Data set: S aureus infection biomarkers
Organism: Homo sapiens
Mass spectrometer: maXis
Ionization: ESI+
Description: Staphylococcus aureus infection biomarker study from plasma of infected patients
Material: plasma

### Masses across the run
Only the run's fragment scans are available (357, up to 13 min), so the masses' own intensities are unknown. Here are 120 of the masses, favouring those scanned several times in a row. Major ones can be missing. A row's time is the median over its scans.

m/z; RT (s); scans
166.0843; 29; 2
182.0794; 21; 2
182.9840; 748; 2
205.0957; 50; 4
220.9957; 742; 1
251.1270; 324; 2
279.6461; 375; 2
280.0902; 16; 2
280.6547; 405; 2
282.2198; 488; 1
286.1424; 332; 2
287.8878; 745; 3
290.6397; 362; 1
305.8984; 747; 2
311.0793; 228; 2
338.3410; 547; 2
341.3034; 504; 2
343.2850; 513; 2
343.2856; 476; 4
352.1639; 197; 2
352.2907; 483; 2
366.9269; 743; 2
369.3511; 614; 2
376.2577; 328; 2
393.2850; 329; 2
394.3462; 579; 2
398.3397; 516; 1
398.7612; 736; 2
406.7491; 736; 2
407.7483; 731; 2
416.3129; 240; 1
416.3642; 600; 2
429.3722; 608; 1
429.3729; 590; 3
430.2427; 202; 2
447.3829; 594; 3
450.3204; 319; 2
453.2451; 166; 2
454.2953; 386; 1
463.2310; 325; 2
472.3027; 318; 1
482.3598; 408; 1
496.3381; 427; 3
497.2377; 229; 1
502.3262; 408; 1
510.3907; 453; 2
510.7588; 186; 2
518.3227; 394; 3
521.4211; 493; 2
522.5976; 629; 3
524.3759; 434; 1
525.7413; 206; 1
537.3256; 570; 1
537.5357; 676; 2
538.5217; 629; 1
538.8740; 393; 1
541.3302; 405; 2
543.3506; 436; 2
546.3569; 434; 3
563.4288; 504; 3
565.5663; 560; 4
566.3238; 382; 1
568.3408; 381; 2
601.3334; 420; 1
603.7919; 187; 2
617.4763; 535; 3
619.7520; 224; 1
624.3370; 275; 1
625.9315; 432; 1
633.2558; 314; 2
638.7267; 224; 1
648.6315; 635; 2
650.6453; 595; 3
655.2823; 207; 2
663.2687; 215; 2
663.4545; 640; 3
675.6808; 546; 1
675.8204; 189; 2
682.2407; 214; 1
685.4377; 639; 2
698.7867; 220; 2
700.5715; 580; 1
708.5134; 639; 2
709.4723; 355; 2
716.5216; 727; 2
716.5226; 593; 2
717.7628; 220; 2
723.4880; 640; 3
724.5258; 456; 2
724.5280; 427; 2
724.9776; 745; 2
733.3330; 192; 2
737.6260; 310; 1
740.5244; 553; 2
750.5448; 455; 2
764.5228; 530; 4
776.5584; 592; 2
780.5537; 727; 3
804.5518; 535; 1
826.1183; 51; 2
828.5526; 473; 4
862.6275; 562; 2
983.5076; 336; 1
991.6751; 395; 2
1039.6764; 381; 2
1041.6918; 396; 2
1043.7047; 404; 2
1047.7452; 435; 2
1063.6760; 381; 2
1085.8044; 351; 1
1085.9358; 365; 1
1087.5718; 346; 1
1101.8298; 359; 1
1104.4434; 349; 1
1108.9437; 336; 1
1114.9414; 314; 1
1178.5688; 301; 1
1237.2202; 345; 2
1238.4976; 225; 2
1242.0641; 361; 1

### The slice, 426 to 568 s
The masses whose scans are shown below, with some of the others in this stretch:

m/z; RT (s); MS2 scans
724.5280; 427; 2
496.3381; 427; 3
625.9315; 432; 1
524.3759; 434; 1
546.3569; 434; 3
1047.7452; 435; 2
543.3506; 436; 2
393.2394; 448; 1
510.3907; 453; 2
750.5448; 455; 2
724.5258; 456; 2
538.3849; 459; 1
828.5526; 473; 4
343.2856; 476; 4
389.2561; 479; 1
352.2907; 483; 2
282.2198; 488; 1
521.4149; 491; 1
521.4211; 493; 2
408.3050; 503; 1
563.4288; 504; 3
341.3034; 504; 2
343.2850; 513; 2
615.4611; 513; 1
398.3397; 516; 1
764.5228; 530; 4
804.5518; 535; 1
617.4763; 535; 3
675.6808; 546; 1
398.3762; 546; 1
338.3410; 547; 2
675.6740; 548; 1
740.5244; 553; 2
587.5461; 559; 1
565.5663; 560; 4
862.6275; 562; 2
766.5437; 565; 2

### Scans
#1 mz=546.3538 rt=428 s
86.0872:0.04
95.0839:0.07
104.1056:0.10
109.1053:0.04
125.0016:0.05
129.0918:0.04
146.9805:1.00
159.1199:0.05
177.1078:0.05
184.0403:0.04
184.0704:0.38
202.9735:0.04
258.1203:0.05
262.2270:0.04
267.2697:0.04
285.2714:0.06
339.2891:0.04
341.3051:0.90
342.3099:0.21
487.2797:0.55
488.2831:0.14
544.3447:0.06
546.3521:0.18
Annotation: Likely the lipid LPC 18:0 (C26H54NO7P, [M+Na]+).
Peak formulas, by exact mass: 487.2797 C23H45NaO7P+; 339.2891 C21H39O3+; 146.9805 C2H5NaO4P+; 104.1056 C5H14NO+

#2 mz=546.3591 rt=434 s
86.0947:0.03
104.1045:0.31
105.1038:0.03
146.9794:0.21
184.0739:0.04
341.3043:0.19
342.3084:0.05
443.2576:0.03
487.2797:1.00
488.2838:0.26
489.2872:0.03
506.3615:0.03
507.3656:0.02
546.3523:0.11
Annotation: A weak lead: LPC 18:0, C26H54NO7P, [M+Na]+.
Peak formulas, by exact mass: 546.3523 precursor; 487.2797 C23H45NaO7P+; 341.3043 C21H41O3+; 146.9794 C2H5NaO4P+; 104.1045 C5H14NO+

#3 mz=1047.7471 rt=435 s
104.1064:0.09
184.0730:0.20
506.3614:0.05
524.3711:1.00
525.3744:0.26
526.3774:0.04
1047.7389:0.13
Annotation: Comes out with scan 1, and the two masses fit one molecule, C26H54NO7P, as [M+Na]+ there and [2M+H]+ here. So this ion is probably C52H109N2O14P2+.

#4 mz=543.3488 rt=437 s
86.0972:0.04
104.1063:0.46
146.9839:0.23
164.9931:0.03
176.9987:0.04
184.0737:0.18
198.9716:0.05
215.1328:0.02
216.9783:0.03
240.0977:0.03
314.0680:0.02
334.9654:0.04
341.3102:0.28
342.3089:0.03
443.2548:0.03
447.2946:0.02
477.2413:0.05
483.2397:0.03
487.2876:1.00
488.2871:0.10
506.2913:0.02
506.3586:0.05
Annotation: Precursor loses C4H8 to 487.2876. By mass alone: 104.1063 C5H14NO+. Often a marker: 104.1063 (choline); isomers are possible. No confident formula. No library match.

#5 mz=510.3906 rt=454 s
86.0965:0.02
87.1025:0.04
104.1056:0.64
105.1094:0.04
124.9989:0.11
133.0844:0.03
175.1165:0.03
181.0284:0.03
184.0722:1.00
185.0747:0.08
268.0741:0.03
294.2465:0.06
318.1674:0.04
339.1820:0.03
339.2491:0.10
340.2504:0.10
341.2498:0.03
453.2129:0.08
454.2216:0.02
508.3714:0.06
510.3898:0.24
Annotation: Likely the lipid LPC O-18:0 (C26H56NO6P, [M+H]+).
Peak formulas, by exact mass: 510.3898 precursor; 124.9989 C2H6O4P+; 104.1056 C5H14NO+

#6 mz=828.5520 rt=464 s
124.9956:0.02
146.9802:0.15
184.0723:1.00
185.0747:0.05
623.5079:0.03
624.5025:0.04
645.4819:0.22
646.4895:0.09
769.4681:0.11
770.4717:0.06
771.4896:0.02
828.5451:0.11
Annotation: Best ion formula, uncertain: C46H80NNaO8P+.
Peak formulas, by exact mass: 828.5451 precursor; 770.4717 C42H70NNaO8P+; 769.4681 C43H71NaO8P+; 146.9802 C2H5NaO4P+

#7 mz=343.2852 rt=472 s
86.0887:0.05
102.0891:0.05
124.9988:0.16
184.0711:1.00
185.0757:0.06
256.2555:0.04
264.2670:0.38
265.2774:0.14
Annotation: Formula candidates: C21H35N4+, score 0.08. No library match.

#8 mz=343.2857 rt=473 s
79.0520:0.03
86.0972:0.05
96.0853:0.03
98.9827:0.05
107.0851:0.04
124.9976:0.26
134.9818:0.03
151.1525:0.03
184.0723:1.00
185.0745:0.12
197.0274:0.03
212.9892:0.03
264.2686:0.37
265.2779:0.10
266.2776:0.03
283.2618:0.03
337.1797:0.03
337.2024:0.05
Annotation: Formula candidates: C21H35N4+, score 0.08. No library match.

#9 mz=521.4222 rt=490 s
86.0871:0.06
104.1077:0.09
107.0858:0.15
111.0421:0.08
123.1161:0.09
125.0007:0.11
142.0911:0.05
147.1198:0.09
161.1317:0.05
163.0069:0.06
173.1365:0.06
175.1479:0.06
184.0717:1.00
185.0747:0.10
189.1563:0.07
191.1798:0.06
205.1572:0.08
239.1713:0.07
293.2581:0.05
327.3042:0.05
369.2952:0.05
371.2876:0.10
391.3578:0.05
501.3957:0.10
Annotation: By mass alone: 107.0858 C8H11+, 104.1077 C5H14NO+. No confident formula. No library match.

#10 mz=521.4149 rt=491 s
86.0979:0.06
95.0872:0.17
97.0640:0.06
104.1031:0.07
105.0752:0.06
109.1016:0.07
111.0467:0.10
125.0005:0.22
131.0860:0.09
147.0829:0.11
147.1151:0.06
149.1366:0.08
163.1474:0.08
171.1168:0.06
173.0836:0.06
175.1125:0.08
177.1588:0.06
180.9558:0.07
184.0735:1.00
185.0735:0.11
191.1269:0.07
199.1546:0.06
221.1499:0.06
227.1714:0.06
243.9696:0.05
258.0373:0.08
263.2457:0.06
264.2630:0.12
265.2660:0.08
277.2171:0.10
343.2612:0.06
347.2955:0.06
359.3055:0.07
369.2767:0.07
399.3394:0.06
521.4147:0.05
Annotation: By mass alone: 163.1474 C12H19+, 109.1016 C8H13+. No confident formula. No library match.

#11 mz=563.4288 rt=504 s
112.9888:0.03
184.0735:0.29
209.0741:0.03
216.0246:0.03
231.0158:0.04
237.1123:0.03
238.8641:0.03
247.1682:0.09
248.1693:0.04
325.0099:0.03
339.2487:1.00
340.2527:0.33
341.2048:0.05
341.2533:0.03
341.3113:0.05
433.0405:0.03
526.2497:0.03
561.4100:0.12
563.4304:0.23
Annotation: Best ion formula, uncertain: C32H60NaO6+.
Peak formulas, by exact mass: 563.4304 precursor; 247.1682 C16H23O2+

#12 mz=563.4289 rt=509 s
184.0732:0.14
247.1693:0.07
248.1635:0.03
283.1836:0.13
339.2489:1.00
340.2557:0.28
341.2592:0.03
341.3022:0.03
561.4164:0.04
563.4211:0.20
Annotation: Best ion formula, uncertain: C32H60NaO6+.
Peak formulas, by exact mass: 283.1836 C14H28NaO4+; 247.1693 C16H23O2+

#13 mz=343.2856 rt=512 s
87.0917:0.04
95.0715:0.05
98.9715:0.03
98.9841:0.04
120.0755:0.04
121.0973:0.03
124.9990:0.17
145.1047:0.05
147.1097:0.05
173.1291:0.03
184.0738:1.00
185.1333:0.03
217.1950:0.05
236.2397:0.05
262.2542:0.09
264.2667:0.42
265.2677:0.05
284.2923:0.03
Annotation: Formula candidates: C21H35N4+, score 0.15. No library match.

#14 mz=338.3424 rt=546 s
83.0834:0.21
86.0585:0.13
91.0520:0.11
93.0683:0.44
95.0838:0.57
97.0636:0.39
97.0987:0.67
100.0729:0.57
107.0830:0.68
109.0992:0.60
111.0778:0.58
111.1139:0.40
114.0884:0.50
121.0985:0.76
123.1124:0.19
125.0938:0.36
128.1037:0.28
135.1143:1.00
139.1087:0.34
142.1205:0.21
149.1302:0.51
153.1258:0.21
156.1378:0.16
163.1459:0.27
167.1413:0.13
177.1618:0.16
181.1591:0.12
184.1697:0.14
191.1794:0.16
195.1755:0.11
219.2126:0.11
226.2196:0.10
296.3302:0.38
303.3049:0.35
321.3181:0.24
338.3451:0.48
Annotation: A weak lead: FA 22:1 amide, C22H43NO, [M+H]+.
Peak formulas, by exact mass: 303.3049 C22H39+; 296.3302 C20H42N+; 184.1697 C11H22NO+; 181.1591 C12H21O+; 177.1618 C13H21+; 167.1413 C11H19O+; 163.1459 C12H19+; 156.1378 C9H18NO+; 153.1258 C10H17O+; 149.1302 C11H17+; 142.1205 C8H16NO+; 135.1143 C10H15+; 125.0938 C8H13O+; 121.0985 C9H13+; 111.0778 C7H11O+; 109.0992 C8H13+; 107.0830 C8H11+; 97.0987 C7H13+; 97.0636 C6H9O+; 95.0838 C7H11+; 93.0683 C7H9+; 91.0520 C7H7+; 86.0585 C4H8NO+; 83.0834 C6H11+

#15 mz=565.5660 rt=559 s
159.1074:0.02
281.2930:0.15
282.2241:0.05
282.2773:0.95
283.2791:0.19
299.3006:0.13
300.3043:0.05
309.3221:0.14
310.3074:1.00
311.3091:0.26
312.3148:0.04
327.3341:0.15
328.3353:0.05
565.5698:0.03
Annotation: Likely N-[2-(hexadecanoylamino)ethyl]octadecanamide, CCCCCCCCCCCCCCCCCC(=O)NCCNC(=O)CCCCCCCCCCCCCCC or a close isomer (C36H72N2O2, [M+H]+).
Peak formulas, by exact mass: 327.3341 C20H43N2O+; 310.3074 C20H40NO+; 309.3221 C20H41N2+; 299.3006 C18H39N2O+; 282.2773 C18H36NO+; 281.2930 C18H37N2+

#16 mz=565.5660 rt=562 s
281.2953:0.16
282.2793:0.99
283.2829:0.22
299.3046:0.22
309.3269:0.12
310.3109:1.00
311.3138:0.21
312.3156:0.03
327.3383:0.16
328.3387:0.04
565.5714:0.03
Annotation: Likely N-[2-(hexadecanoylamino)ethyl]octadecanamide, CCCCCCCCCCCCCCCCCC(=O)NCCNC(=O)CCCCCCCCCCCCCCC or a close isomer (C36H72N2O2, [M+H]+).
Peak formulas, by exact mass: 327.3383 C20H43N2O+; 310.3109 C20H40NO+; 309.3269 C20H41N2+; 299.3046 C18H39N2O+; 282.2793 C18H36NO+; 281.2953 C18H37N2+

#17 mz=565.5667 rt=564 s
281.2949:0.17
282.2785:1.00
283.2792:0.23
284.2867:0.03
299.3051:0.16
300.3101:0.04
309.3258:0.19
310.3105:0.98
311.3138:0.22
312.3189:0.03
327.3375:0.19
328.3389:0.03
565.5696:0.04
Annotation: Likely N-[2-(hexadecanoylamino)ethyl]octadecanamide, CCCCCCCCCCCCCCCCCC(=O)NCCNC(=O)CCCCCCCCCCCCCCC or a close isomer (C36H72N2O2, [M+H]+).
Peak formulas, by exact mass: 327.3375 C20H43N2O+; 310.3105 C20H40NO+; 309.3258 C20H41N2+; 299.3051 C18H39N2O+; 282.2785 C18H36NO+; 281.2949 C18H37N2+

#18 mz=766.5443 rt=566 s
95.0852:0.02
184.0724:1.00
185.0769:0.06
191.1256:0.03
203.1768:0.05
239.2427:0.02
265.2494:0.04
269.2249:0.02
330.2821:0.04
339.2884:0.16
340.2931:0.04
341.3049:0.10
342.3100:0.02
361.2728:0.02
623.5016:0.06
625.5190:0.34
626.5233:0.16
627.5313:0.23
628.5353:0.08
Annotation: Best ion formula, uncertain: C43H77NO8P+. A better scan would help confirm this.
Peak formulas, by exact mass: 627.5313 C41H71O4+; 625.5190 C41H69O4+; 339.2884 C21H39O3+; 203.1768 C15H23+

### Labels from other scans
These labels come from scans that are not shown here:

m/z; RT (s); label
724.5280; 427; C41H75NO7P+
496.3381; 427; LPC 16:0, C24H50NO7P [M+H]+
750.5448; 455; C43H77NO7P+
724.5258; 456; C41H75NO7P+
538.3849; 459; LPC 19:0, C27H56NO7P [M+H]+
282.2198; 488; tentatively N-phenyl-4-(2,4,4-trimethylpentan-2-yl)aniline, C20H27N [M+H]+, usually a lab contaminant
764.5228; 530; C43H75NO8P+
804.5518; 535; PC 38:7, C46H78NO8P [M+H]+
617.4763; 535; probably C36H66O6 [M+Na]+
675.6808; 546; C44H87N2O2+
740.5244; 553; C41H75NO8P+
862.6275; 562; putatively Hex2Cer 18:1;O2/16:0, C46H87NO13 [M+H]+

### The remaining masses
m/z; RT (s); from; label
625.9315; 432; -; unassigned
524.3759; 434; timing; probably [M+H]+ of the molecule that gives 546.3569 (likely LPC 18:0)
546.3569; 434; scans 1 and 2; likely LPC 18:0, C26H54NO7P [M+Na]+
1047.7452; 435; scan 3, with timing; probably [2M+H]+ of the molecule that gives 546.3569 (likely LPC 18:0)
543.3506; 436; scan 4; unassigned
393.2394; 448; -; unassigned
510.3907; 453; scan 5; likely LPC O-18:0, C26H56NO6P [M+H]+
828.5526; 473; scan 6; tentatively C46H80NNaO8P+
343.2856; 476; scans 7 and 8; unassigned
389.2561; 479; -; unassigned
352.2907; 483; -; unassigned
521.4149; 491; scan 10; unassigned
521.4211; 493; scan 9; unassigned
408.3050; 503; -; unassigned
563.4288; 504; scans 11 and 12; tentatively C32H60NaO6+
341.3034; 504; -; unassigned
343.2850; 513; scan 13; unassigned
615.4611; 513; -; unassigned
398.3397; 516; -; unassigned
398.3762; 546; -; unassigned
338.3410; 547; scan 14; tentatively FA 22:1 amide, C22H43NO [M+H]+, usually a lab contaminant
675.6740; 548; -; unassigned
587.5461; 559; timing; probably [M+Na]+ of the molecule that gives 565.5663 (likely N-[2-(hexadecanoylamino)ethyl]octadecanamide or an isomer), usually a lab contaminant
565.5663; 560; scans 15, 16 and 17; likely N-[2-(hexadecanoylamino)ethyl]octadecanamide or an isomer, C36H72N2O2 [M+H]+, usually a lab contaminant
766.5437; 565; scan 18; tentatively C43H77NO8P+

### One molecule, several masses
- At 434 s, 3 masses probably come from one molecule, likely LPC 18:0 (C26H54NO7P): 546.3569 [M+Na]+, 524.3759 [M+H]+ and 1047.7452 [2M+H]+.
- At 560 s, 2 masses probably come from one molecule, likely N-[2-(hexadecanoylamino)ethyl]octadecanamide or an isomer (C36H72N2O2), usually a lab contaminant: 565.5663 [M+H]+ and 587.5461 [M+Na]+.